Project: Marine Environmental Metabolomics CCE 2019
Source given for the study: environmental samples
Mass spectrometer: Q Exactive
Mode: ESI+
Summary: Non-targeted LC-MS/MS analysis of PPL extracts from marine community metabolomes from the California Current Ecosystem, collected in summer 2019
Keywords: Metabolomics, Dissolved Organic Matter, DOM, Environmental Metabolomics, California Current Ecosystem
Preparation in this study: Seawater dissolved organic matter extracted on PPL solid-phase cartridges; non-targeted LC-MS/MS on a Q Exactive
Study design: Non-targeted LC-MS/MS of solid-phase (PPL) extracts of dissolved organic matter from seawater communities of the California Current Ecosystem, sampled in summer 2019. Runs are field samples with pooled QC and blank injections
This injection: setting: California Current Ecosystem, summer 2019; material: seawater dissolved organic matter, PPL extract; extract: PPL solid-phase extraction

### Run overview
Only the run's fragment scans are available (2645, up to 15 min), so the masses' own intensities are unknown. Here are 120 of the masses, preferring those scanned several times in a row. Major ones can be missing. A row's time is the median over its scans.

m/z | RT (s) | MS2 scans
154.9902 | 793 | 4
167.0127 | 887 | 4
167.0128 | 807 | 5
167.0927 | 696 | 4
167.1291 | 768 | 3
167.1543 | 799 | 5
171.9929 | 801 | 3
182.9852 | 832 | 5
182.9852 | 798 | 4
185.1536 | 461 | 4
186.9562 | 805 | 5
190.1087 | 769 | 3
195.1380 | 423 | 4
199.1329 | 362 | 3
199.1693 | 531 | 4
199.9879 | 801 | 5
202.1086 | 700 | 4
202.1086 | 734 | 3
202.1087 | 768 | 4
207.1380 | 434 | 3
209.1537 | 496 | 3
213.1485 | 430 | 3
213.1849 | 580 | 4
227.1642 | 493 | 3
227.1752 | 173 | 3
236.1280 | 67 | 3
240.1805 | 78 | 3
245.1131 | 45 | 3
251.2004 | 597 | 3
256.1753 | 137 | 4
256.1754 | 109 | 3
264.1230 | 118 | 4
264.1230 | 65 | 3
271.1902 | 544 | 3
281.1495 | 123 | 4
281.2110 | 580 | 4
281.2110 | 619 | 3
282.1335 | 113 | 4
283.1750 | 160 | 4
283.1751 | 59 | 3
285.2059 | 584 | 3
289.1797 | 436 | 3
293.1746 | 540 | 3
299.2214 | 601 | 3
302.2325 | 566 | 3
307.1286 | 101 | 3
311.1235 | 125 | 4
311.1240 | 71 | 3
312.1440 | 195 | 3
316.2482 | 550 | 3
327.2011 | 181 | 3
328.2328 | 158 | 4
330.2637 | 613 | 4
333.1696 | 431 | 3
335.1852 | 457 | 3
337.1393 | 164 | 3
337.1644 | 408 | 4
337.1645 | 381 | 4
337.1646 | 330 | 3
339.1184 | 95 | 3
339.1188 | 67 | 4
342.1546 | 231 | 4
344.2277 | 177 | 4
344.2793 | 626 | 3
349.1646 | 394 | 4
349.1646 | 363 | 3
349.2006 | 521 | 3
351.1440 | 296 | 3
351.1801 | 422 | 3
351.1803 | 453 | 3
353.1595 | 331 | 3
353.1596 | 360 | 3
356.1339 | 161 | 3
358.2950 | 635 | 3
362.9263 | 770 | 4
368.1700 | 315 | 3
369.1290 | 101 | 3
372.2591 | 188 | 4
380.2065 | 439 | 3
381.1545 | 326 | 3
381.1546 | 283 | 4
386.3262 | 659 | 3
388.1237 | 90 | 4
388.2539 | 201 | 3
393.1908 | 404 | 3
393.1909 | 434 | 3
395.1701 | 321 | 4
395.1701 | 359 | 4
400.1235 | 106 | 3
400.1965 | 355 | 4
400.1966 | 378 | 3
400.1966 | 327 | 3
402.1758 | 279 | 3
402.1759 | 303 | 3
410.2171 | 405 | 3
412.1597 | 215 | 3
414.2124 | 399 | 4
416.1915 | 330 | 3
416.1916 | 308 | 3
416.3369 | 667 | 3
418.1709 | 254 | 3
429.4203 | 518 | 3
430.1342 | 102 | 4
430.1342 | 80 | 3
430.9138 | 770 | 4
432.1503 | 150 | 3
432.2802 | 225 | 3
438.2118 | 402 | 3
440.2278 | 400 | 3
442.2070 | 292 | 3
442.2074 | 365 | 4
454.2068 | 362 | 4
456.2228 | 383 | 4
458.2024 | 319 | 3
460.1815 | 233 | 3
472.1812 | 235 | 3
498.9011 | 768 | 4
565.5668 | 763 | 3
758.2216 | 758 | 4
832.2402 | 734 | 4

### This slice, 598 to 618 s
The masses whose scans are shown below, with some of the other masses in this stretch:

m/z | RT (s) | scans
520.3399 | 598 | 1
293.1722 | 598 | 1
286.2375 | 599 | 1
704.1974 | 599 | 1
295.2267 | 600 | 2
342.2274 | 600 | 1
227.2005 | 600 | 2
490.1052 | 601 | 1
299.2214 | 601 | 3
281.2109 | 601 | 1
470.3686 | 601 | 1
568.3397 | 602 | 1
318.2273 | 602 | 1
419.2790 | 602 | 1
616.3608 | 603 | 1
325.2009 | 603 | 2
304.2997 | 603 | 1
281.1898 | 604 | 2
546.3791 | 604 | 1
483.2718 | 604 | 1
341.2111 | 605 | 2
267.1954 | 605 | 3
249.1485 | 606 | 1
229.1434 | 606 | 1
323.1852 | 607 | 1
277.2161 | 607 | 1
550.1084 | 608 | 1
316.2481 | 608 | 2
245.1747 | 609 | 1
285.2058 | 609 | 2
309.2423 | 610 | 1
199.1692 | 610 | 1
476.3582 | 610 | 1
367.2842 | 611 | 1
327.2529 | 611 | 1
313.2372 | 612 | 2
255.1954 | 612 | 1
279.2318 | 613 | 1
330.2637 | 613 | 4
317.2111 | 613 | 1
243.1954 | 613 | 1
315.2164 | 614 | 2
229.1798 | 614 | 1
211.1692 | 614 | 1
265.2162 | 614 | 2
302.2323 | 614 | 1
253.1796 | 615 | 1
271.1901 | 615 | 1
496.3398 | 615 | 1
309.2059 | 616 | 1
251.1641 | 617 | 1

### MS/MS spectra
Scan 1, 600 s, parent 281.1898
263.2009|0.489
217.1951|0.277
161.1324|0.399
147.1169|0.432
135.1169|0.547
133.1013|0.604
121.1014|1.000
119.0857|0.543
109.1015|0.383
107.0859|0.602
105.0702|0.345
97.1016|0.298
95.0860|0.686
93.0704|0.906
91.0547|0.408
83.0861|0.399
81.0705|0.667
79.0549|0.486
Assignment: The ion is C20H25O+. Estimated probability 1.00.
Fragment ions:
79.0549 = C6H7+
81.0705 = C6H9+
83.0861 = C6H11+ loss of C14H14O
91.0547 = C7H7+ loss of C13H18O
93.0704 = C7H9+ loss of C13H16O
95.0860 = C7H11+ loss of C13H14O
97.1016 = C7H13+ loss of C13H12O
105.0702 = C8H9+ loss of C12H16O
107.0859 = C8H11+ loss of C12H14O
109.1015 = C8H13+ loss of C12H12O
119.0857 = C9H11+ loss of C11H14O
135.1169 = C10H15+ loss of C10H10O
147.1169 = C11H15+ loss of C9H10O
161.1324 = C12H17+ loss of C8H8O

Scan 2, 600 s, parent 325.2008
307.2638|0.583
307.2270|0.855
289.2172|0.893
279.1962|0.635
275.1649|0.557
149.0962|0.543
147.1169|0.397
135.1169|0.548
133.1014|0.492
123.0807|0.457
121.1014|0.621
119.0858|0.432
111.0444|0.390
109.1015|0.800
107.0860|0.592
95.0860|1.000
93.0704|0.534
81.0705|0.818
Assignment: The ion is C18H29O5+. Estimated probability 0.97.
Fragment ions:
81.0705 = C6H9+
93.0704 = C7H9+
95.0860 = C7H11+
107.0860 = C8H11+
109.1015 = C8H13+
111.0444 = C6H7O2+
119.0858 = C9H11+
123.0807 = C8H11O+
135.1169 = C10H15+ loss of C8H14O5
147.1169 = C11H15+ loss of C7H14O5
149.0962 = C10H13O+ loss of C8H16O4
275.1649 = C17H23O3+
279.1962 = C17H27O3+ loss of CH2O2
Ranked candidates for C18H28O5 [M+H]+:
Hymeglusin, CC(=CC(=O)O)C=C(C)CC(C)CCCCC1OC(=O)C1CO (15%)
none of these (85%)

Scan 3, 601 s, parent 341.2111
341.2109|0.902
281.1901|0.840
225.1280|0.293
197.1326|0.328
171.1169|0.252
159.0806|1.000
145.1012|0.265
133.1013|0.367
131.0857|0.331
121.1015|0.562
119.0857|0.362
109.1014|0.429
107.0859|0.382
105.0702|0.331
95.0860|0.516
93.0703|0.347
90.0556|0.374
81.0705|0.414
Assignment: The ion is C22H29O3+. Estimated probability 1.00.
Fragment ions:
81.0705 = C6H9+
93.0703 = C7H9+
95.0860 = C7H11+
105.0702 = C8H9+
107.0859 = C8H11+
109.1014 = C8H13+
119.0857 = C9H11+
131.0857 = C10H11+
159.0806 = C11H11O+ loss of C11H18O2
171.1169 = C13H15+ loss of C9H14O3
197.1326 = C15H17+ loss of C7H12O3
225.1280 = C16H17O+ loss of C6H12O2
281.1901 = C20H25O+ loss of C2H4O2
341.2109 = precursor
Ranked candidates:
CC(=O)OC(=O)C=C(C)C=CC=C(C)C=CC1=C(C)C=CCC1(C)C as [M+H]+ (9%)
CC(=O)OC1CC(C)(C)C(=C=CC(C)=CC=CC(C)=CC=O)C(C)(O)C1 as [M+H-H2O]+ (4%)
none of these (87%)

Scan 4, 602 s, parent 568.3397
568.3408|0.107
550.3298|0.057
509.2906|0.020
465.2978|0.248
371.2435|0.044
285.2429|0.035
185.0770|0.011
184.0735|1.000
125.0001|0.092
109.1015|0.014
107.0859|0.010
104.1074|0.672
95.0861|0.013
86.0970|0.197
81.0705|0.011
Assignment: lysophosphatidylcholine; LPC 22:6; C30H50NO7P; [M+H]+. The chain is known only by its carbons and double bonds.
Fragment ions:
86.0970 = C5H12N+
104.1074 = C5H14NO+
125.0001 = C2H6O4P+
184.0735 = C5H15NO4P+
465.2978 = C23H46O7P+ loss of C7H5N
550.3298 = C30H49NO6P+ loss of H2O
568.3408 = precursor

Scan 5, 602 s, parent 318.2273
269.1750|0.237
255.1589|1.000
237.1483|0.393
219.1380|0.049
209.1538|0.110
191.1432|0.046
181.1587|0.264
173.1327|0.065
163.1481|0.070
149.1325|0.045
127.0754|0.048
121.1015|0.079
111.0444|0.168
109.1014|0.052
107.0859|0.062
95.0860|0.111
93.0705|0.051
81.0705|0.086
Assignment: Ion C16H32NO5+, likely [M+NH4]+ of C16H28O5; structure open. Estimated probability 0.97.
Fragment ions:
81.0705 = C6H9+
93.0705 = C7H9+
95.0860 = C7H11+
107.0859 = C8H11+
109.1014 = C8H13+
111.0444 = C6H7O2+
127.0754 = C7H11O2+ loss of C9H21NO3
149.1325 = C11H17+
163.1481 = C12H19+
173.1327 = C13H17+
181.1587 = C12H21O+ loss of C4H11NO4
191.1432 = C13H19O+
209.1538 = C13H21O2+
219.1380 = C14H19O2+
237.1483 = C14H21O3+
255.1589 = C14H23O4+
269.1750 = C15H25O4+

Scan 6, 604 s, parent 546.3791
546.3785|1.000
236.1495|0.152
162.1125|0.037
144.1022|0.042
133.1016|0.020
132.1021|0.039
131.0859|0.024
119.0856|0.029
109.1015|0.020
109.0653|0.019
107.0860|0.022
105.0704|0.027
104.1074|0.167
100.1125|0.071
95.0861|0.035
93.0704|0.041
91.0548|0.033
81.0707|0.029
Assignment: Fragments are those of a lyso-DGTS or lyso-DGTA betaine lipid. Mass fits LDGTS 22:6, C32H51NO6, as [M+H]+.
Fragment ions:
81.0707 = C6H9+
91.0548 = C7H7+
93.0704 = C7H9+
95.0861 = C7H11+
100.1125 = C6H14N+
105.0704 = C8H9+
107.0860 = C8H11+
109.0653 = C7H9O+
109.1015 = C8H13+
119.0856 = C9H11+
131.0859 = C10H11+
132.1021 = C6H14NO2+
144.1022 = C7H14NO2+
162.1125 = C7H16NO3+
236.1495 = C10H22NO5+
546.3785 = precursor

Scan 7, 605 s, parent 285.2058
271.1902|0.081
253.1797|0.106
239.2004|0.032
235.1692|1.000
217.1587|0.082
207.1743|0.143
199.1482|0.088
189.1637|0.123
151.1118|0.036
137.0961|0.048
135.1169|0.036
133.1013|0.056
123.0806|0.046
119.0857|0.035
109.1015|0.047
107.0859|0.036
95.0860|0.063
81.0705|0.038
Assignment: The ion is C16H29O4+. Possibly formed in the source. Estimated probability 1.00.
Fragment ions:
95.0860 = C7H11+ loss of C9H18O4
109.1015 = C8H13+ loss of C8H16O4
123.0806 = C8H11O+ loss of C8H18O3
137.0961 = C9H13O+ loss of C7H16O3
189.1637 = C14H21+
199.1482 = C15H19+
207.1743 = C14H23O+ loss of C2H6O3
217.1587 = C15H21O+
235.1692 = C15H23O2+
253.1797 = C15H25O3+ loss of CH4O

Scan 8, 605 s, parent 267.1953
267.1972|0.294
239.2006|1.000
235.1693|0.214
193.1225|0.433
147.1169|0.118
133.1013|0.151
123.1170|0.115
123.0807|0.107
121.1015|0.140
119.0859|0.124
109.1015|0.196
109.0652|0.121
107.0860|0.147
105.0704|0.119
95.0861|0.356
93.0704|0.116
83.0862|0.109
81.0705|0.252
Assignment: The ion is C16H27O3+. Possibly formed in the source. Estimated probability 1.00.
Fragment ions:
81.0705 = C6H9+ loss of C10H18O3
83.0862 = C6H11+ loss of C10H16O3
93.0704 = C7H9+ loss of C9H18O3
95.0861 = C7H11+ loss of C9H16O3
105.0704 = C8H9+ loss of C8H18O3
107.0860 = C8H11+ loss of C8H16O3
109.0652 = C7H9O+ loss of C9H18O2
109.1015 = C8H13+ loss of C8H14O3
119.0859 = C9H11+ loss of C7H16O3
123.0807 = C8H11O+ loss of C8H16O2
123.1170 = C9H15+ loss of C7H12O3
147.1169 = C11H15+ loss of C5H12O3
193.1225 = C12H17O2+ loss of C4H10O
235.1693 = C15H23O2+ loss of CH4O
239.2006 = C15H27O2+ loss of CO
267.1972 = precursor

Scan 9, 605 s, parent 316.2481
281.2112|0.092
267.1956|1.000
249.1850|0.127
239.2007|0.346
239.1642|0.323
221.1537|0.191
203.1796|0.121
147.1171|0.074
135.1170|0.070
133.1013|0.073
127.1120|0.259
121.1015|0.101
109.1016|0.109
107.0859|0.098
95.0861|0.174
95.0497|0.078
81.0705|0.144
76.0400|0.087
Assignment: The ion is C17H34NO4+. Estimated probability 1.00.
Fragment ions:
81.0705 = C6H9+
95.0497 = C6H7O+
95.0861 = C7H11+
107.0859 = C8H11+
109.1016 = C8H13+
127.1120 = C8H15O+ loss of C9H19NO3
135.1170 = C10H15+
147.1171 = C11H15+
203.1796 = C15H23+
221.1537 = C14H21O2+
239.1642 = C14H23O3+
239.2007 = C15H27O2+ loss of C2H7NO2
249.1850 = C16H25O2+
267.1956 = C16H27O3+
281.2112 = C17H29O3+ loss of H2O + NH3

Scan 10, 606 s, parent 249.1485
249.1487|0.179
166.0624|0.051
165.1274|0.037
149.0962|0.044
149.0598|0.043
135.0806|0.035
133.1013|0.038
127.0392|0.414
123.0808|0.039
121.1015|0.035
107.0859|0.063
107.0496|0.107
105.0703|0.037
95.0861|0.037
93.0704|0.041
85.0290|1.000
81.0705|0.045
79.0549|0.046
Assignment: The ion is C15H21O3+. Estimated probability 1.00.
Fragment ions:
79.0549 = C6H7+ loss of C9H14O3
81.0705 = C6H9+ loss of C9H12O3
85.0290 = C4H5O2+ loss of C11H16O
93.0704 = C7H9+ loss of C8H12O3
107.0496 = C7H7O+ loss of C8H14O2
107.0859 = C8H11+ loss of C7H10O3
127.0392 = C6H7O3+ loss of C9H14
149.0598 = C9H9O2+ loss of C6H12O
149.0962 = C10H13O+ loss of C5H8O2
249.1487 = precursor

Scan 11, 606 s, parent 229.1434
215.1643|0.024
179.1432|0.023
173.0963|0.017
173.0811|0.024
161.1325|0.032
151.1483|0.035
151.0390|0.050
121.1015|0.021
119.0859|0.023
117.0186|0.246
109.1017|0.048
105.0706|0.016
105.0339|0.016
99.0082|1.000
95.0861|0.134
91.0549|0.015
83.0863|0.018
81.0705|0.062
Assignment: Ion C12H21O4+, likely [M+H]+ of C12H20O4; structure open. Estimated probability 0.92.
Fragment ions:
81.0705 = C6H9+ loss of C6H12O4
95.0861 = C7H11+ loss of C5H10O4
99.0082 = C4H3O3+ loss of C8H18O
109.1017 = C8H13+ loss of C4H8O4
117.0186 = C4H5O4+ loss of C8H16

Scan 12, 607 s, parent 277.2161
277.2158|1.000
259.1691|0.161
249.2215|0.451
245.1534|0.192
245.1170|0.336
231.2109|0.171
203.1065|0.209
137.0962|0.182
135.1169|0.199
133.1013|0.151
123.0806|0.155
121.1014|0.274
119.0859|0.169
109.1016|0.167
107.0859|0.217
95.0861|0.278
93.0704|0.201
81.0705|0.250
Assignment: The ion is C18H29O2+. Estimated probability 1.00.
Fragment ions:
81.0705 = C6H9+ loss of C12H20O2
93.0704 = C7H9+ loss of C11H20O2
95.0861 = C7H11+ loss of C11H18O2
107.0859 = C8H11+ loss of C10H18O2
109.1016 = C8H13+ loss of C10H16O2
119.0859 = C9H11+ loss of C9H18O2
123.0806 = C8H11O+ loss of C10H18O
135.1169 = C10H15+ loss of C8H14O2
137.0962 = C9H13O+ loss of C9H16O
231.2109 = C17H27+ loss of CH2O2
249.2215 = C17H29O+ loss of CO
277.2158 = precursor

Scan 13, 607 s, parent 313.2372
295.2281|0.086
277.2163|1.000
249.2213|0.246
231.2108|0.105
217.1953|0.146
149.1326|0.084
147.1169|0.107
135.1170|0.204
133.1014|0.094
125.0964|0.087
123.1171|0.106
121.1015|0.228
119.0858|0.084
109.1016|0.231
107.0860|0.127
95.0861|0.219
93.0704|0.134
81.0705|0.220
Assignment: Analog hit: FA 18:2;O3 | [M+H-H2O]+ | delta +2.0157 | +H2. Ion formula C18H33O4+. Reads as two more hydrogens (a reduced form). The scaffold is a hypothesis.
Fragment ions:
81.0705 = C6H9+
93.0704 = C7H9+
95.0861 = C7H11+
107.0860 = C8H11+
109.1016 = C8H13+
119.0858 = C9H11+
123.1171 = C9H15+ loss of C9H18O4
125.0964 = C8H13O+ loss of C10H20O3
135.1170 = C10H15+ loss of C8H18O4
147.1169 = C11H15+
149.1326 = C11H17+ loss of C7H16O4
231.2108 = C17H27+
277.2163 = C18H29O2+ loss of 2 H2O
295.2281 = C18H31O3+ loss of H2O

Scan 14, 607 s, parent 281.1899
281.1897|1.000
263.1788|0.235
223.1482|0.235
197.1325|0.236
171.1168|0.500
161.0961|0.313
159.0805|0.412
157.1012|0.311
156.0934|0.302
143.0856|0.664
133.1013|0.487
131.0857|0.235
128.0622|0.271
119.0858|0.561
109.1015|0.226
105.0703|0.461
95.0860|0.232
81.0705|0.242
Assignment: The ion is C20H25O+. Estimated probability 1.00.
Fragment ions:
81.0705 = C6H9+
95.0860 = C7H11+ loss of C13H14O
105.0703 = C8H9+ loss of C12H16O
109.1015 = C8H13+ loss of C12H12O
119.0858 = C9H11+ loss of C11H14O
128.0622 = C10H8+•
131.0857 = C10H11+ loss of C10H14O
143.0856 = C11H11+ loss of C9H14O
156.0934 = C12H12+•
157.1012 = C12H13+ loss of C8H12O
159.0805 = C11H11O+ loss of C9H14
161.0961 = C11H13O+ loss of C9H12
171.1168 = C13H15+ loss of C7H10O
197.1325 = C15H17+ loss of C5H8O
223.1482 = C17H19+ loss of C3H6O
281.1897 = precursor

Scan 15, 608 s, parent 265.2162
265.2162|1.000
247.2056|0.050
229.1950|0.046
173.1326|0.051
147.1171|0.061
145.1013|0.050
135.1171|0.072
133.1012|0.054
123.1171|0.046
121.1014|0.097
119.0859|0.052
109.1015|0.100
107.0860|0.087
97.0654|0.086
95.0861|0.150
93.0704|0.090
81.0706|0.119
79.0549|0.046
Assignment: The ion is C17H29O2+. Estimated probability 0.99.
Fragment ions:
79.0549 = C6H7+ loss of C11H22O2
81.0706 = C6H9+ loss of C11H20O2
93.0704 = C7H9+ loss of C10H20O2
95.0861 = C7H11+ loss of C10H18O2
97.0654 = C6H9O+ loss of C11H20O
107.0860 = C8H11+ loss of C9H18O2
109.1015 = C8H13+ loss of C9H16O2
119.0859 = C9H11+ loss of C8H18O2
123.1171 = C9H15+ loss of C8H14O2
135.1171 = C10H15+ loss of C7H14O2
147.1171 = C11H15+ loss of C6H14O2
229.1950 = C17H25+ loss of 2 H2O
247.2056 = C17H27O+ loss of H2O
265.2162 = precursor

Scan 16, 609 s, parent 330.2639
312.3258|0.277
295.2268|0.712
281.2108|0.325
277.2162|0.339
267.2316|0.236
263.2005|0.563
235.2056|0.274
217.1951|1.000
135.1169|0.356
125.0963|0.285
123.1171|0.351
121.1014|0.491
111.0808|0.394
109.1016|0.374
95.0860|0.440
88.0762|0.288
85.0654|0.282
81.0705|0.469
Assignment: The ion is C18H36NO4+. Estimated probability 1.00.
Fragment ions:
81.0705 = C6H9+
85.0654 = C5H9O+
95.0860 = C7H11+
109.1016 = C8H13+
111.0808 = C7H11O+
123.1171 = C9H15+
125.0963 = C8H13O+
135.1169 = C10H15+
217.1951 = C16H25+
235.2056 = C16H27O+
263.2005 = C17H27O2+
277.2162 = C18H29O2+ loss of 2 H2O + NH3
295.2268 = C18H31O3+ loss of H2O + NH3

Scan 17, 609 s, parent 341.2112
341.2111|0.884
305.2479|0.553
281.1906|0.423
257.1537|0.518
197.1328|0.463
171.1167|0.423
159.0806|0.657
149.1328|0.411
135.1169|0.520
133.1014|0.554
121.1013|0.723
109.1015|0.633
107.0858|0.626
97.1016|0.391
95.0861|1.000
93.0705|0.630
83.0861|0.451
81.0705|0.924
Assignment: The ion is C22H29O3+. Estimated probability 1.00.
Fragment ions:
81.0705 = C6H9+
83.0861 = C6H11+
93.0705 = C7H9+
95.0861 = C7H11+
97.1016 = C7H13+
107.0858 = C8H11+
109.1015 = C8H13+
135.1169 = C10H15+
149.1328 = C11H17+ loss of C11H12O3
159.0806 = C11H11O+ loss of C11H18O2
171.1167 = C13H15+ loss of C9H14O3
197.1328 = C15H17+ loss of C7H12O3
257.1537 = C17H21O2+ loss of C5H8O
281.1906 = C20H25O+ loss of C2H4O2
341.2111 = precursor

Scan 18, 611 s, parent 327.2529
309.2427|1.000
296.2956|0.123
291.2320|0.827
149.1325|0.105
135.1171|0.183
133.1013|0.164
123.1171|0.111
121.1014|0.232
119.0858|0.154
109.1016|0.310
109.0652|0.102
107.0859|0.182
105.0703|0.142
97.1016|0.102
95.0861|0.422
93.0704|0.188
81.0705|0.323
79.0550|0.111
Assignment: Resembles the [M+H-H2O]+ spectrum of FA 18:2;O3 (m/z 311.2217); the precursor differs by +CH4. Ion formula C19H35O4+. The link is tentative.
Fragment ions:
79.0550 = C6H7+
81.0705 = C6H9+
93.0704 = C7H9+
95.0861 = C7H11+
97.1016 = C7H13+
105.0703 = C8H9+
107.0859 = C8H11+
109.0652 = C7H9O+
109.1016 = C8H13+
119.0858 = C9H11+
123.1171 = C9H15+
135.1171 = C10H15+ loss of C9H20O4
149.1325 = C11H17+ loss of C8H18O4
291.2320 = C19H31O2+ loss of 2 H2O
309.2427 = C19H33O3+ loss of H2O

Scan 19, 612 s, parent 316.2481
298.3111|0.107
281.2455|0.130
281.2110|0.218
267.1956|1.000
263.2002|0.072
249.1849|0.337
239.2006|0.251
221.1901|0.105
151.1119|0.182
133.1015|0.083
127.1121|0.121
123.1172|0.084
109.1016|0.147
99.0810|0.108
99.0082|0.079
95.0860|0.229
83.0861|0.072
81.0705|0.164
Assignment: Ion C17H34NO4+, likely [M+NH4]+ of C17H30O4; structure open. Estimated probability 0.97.
Fragment ions:
81.0705 = C6H9+
83.0861 = C6H11+
95.0860 = C7H11+
99.0082 = C4H3O3+
99.0810 = C6H11O+
109.1016 = C8H13+
123.1172 = C9H15+ loss of C8H19NO4
127.1121 = C8H15O+ loss of C9H19NO3
151.1119 = C10H15O+
221.1901 = C15H25O+
239.2006 = C15H27O2+ loss of C2H7NO2
249.1849 = C16H25O2+
267.1956 = C16H27O3+
281.2110 = C17H29O3+ loss of H2O + NH3

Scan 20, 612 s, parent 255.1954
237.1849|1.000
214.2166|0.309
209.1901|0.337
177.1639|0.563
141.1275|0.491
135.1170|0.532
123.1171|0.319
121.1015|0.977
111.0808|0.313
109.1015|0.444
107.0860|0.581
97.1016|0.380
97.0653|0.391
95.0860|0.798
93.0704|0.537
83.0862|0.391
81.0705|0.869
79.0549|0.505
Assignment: Level 3: related to the [M+H-H2O]+ ion of Brassylic acid, O=C(O)CCCCCCCCCCCC(=O)O, with +C2H4 (+28.0313 Da). Ion formula C15H27O3+. The scaffold is a hypothesis.
Fragment ions:
79.0549 = C6H7+ loss of C9H20O3
81.0705 = C6H9+ loss of C9H18O3
83.0862 = C6H11+ loss of C9H16O3
93.0704 = C7H9+ loss of C8H18O3
95.0860 = C7H11+ loss of C8H16O3
97.0653 = C6H9O+ loss of C9H18O2
97.1016 = C7H13+ loss of C8H14O3
107.0860 = C8H11+ loss of C7H16O3
109.1015 = C8H13+ loss of C7H14O3
111.0808 = C7H11O+ loss of C8H16O2
123.1171 = C9H15+ loss of C6H12O3
135.1170 = C10H15+ loss of C5H12O3
177.1639 = C13H21+ loss of C2H6O3
209.1901 = C14H25O+ loss of CH2O2
237.1849 = C15H25O2+ loss of H2O

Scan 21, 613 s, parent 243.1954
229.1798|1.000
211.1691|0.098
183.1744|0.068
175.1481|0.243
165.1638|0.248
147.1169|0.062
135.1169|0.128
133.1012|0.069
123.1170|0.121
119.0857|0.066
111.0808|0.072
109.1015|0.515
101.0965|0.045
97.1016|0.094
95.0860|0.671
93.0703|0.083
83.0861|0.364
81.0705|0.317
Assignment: Ion C14H27O3+, likely [M+H]+ of C14H26O3; structure open. Estimated probability 0.98.
Fragment ions:
81.0705 = C6H9+ loss of C8H18O3
83.0861 = C6H11+ loss of C8H16O3
93.0703 = C7H9+
95.0860 = C7H11+ loss of C7H16O3
97.1016 = C7H13+ loss of C7H14O3
101.0965 = C6H13O+ loss of C8H14O2
109.1015 = C8H13+ loss of C6H14O3
111.0808 = C7H11O+ loss of C7H16O2
119.0857 = C9H11+
123.1170 = C9H15+ loss of C5H12O3
147.1169 = C11H15+
165.1638 = C12H21+ loss of C2H6O3
175.1481 = C13H19+
183.1744 = C12H23O+ loss of C2H4O2
211.1691 = C13H23O2+ loss of CH4O
229.1798 = C13H25O3+ loss of CH2
Ranked candidates for C14H26O3 [M+H]+:
methyl 11-oxotridecanoate, CCC(=O)CCCCCCCCCC(=O)OC (14%)
none of these (86%)

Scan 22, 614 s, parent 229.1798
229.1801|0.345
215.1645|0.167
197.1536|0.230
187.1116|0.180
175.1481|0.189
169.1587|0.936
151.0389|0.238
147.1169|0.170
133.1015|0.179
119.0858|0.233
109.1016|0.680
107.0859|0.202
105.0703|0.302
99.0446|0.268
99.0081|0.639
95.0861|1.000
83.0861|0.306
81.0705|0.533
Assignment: Ion C13H25O3+, likely [M+H]+ of C13H24O3; structure open. Estimated probability 0.90.
Fragment ions:
81.0705 = C6H9+ loss of C7H16O3
83.0861 = C6H11+ loss of C7H14O3
95.0861 = C7H11+ loss of C6H14O3
99.0446 = C5H7O2+ loss of C8H18O
105.0703 = C8H9+
107.0859 = C8H11+
109.1016 = C8H13+ loss of C5H12O3
119.0858 = C9H11+
147.1169 = C11H15+
169.1587 = C11H21O+ loss of C2H4O2
175.1481 = C13H19+ loss of 3 H2O
197.1536 = C12H21O2+ loss of CH4O
215.1645 = C12H23O3+ loss of CH2
229.1801 = precursor
Ranked candidates for C13H24O3 [M+H]+:
Methyl 5-oxododecanoate, CCCCCCCC(=O)CCCC(=O)OC (28%)
methyl 8-oxododecanoate, CCCCC(=O)CCCCCCC(=O)OC (4%)
none of these (68%)

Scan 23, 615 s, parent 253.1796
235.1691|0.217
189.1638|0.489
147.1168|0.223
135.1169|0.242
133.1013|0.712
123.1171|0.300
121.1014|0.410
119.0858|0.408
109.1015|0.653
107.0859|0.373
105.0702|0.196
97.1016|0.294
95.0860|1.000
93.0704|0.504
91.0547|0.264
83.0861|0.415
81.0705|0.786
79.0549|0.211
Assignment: The ion is C15H25O3+. Estimated probability 1.00.
Fragment ions:
79.0549 = C6H7+ loss of C9H18O3
81.0705 = C6H9+ loss of C9H16O3
83.0861 = C6H11+ loss of C9H14O3
91.0547 = C7H7+ loss of C8H18O3
93.0704 = C7H9+ loss of C8H16O3
95.0860 = C7H11+ loss of C8H14O3
97.1016 = C7H13+ loss of C8H12O3
105.0702 = C8H9+ loss of C7H16O3
107.0859 = C8H11+ loss of C7H14O3
109.1015 = C8H13+ loss of C7H12O3
119.0858 = C9H11+ loss of C6H14O3
123.1171 = C9H15+ loss of C6H10O3
135.1169 = C10H15+ loss of C5H10O3
147.1168 = C11H15+ loss of C4H10O3
189.1638 = C14H21+ loss of CH2O2 + H2O
235.1691 = C15H23O2+ loss of H2O

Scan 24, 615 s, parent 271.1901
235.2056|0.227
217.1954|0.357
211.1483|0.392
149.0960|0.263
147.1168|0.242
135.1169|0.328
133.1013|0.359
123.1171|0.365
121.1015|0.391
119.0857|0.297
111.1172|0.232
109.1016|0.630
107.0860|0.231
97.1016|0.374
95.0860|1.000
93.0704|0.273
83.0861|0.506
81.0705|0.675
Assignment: The ion is C15H27O4+. Estimated probability 0.99.
Fragment ions:
81.0705 = C6H9+ loss of C9H18O4
83.0861 = C6H11+ loss of C9H16O4
93.0704 = C7H9+ loss of C8H18O4
95.0860 = C7H11+ loss of C8H16O4
97.1016 = C7H13+ loss of C8H14O4
107.0860 = C8H11+ loss of C7H16O4
109.1016 = C8H13+ loss of C7H14O4
111.1172 = C8H15+ loss of C7H12O4
119.0857 = C9H11+
123.1171 = C9H15+ loss of C6H12O4
135.1169 = C10H15+ loss of C5H12O4
147.1168 = C11H15+
149.0960 = C10H13O+

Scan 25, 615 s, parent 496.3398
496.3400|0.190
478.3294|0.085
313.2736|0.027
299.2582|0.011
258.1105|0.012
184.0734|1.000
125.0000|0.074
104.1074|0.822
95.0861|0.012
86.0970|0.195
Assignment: Fragments are those of a lysophosphatidylcholine. Mass fits LPC 16:0, C24H50NO7P, as [M+H]+. Branching and the place of the chain on the backbone are not determined.
Fragment ions:
86.0970 = C5H12N+
104.1074 = C5H14NO+
125.0000 = C2H6O4P+
184.0734 = C5H15NO4P+
478.3294 = C24H49NO6P+ loss of H2O
496.3400 = precursor

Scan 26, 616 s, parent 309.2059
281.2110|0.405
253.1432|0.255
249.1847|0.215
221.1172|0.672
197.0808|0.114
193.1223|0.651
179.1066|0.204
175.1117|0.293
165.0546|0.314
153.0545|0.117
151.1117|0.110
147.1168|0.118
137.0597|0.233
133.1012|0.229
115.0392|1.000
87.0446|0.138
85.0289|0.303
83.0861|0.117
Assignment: The ion is C18H29O4+. Estimated probability 1.00.
Fragment ions:
83.0861 = C6H11+
85.0289 = C4H5O2+
87.0446 = C4H7O2+
115.0392 = C5H7O3+ loss of C13H22O
137.0597 = C8H9O2+ loss of C10H20O2
147.1168 = C11H15+ loss of C7H14O4
151.1117 = C10H15O+ loss of C8H14O3
153.0545 = C8H9O3+ loss of C10H20O
165.0546 = C9H9O3+ loss of C9H20O
175.1117 = C12H15O+ loss of C6H14O3
179.1066 = C11H15O2+ loss of C7H14O2
193.1223 = C12H17O2+ loss of C6H12O2
197.0808 = C10H13O4+ loss of C8H16
221.1172 = C13H17O3+ loss of C5H12O
249.1847 = C16H25O2+ loss of C2H4O2
253.1432 = C14H21O4+ loss of C4H8

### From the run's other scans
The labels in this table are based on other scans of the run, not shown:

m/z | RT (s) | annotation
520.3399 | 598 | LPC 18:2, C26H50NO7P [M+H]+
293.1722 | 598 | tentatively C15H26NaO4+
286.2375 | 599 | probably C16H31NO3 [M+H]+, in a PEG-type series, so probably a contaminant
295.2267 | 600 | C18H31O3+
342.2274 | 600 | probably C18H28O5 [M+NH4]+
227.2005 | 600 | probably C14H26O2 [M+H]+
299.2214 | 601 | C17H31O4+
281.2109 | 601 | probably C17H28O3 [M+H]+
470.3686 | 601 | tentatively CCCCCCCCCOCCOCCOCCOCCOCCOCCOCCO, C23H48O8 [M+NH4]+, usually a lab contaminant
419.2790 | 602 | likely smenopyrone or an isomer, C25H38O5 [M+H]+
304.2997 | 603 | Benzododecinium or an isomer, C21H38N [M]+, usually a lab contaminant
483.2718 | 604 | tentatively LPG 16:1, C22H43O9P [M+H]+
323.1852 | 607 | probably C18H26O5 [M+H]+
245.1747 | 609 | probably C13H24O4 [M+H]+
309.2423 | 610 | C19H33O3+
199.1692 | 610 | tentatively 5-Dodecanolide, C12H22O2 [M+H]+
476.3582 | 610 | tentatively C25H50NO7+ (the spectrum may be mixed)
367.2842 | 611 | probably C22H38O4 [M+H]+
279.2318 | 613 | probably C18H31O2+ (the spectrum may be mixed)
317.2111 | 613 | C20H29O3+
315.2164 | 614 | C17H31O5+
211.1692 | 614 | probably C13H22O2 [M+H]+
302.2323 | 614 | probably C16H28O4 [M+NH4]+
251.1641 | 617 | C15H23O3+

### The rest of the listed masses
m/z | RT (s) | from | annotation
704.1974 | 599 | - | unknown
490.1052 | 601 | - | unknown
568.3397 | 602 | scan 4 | LPC 22:6, C30H50NO7P [M+H]+
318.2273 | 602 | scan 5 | probably C16H28O5 [M+NH4]+
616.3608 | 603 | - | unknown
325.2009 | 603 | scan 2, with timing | probably [M+H]+ of the molecule that gives 342.2274 (C18H28O5)
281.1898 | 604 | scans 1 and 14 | C20H25O+
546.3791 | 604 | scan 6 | LDGTS 22:6, C32H51NO6 [M+H]+
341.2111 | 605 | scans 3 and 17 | C22H29O3+
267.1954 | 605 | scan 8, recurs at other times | C16H27O3+ (perhaps background, or a peak's tail)
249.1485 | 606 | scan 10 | C15H21O3+
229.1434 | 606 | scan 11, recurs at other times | probably C12H20O4 [M+H]+ (perhaps background, or a peak's tail)
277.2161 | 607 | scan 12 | C18H29O2+
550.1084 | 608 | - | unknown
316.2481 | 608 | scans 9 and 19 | probably C17H30O4 [M+NH4]+
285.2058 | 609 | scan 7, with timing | probably [M+H]+ of the molecule that gives 302.2323 (C16H28O4)
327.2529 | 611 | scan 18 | C19H35O4+
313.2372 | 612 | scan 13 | C18H33O4+
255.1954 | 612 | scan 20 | C15H27O3+
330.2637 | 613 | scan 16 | C18H36NO4+, in a PEG-type series, so probably a contaminant
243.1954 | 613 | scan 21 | probably C14H26O3 [M+H]+
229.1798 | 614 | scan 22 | probably C13H24O3 [M+H]+
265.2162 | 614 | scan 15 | C17H29O2+
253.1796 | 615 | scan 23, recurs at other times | C15H25O3+ (perhaps background, or a peak's tail)
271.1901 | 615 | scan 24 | C15H27O4+
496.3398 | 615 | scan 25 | LPC 16:0, C24H50NO7P [M+H]+
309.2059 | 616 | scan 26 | C18H29O4+

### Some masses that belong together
- At 600 s, 2 masses probably come from one molecule, C18H28O5: 342.2274 [M+NH4]+ and 325.2009 [M+H]+.
- At 614 s, 2 masses probably come from one molecule, C16H28O4: 302.2323 [M+NH4]+ and 285.2058 [M+H]+.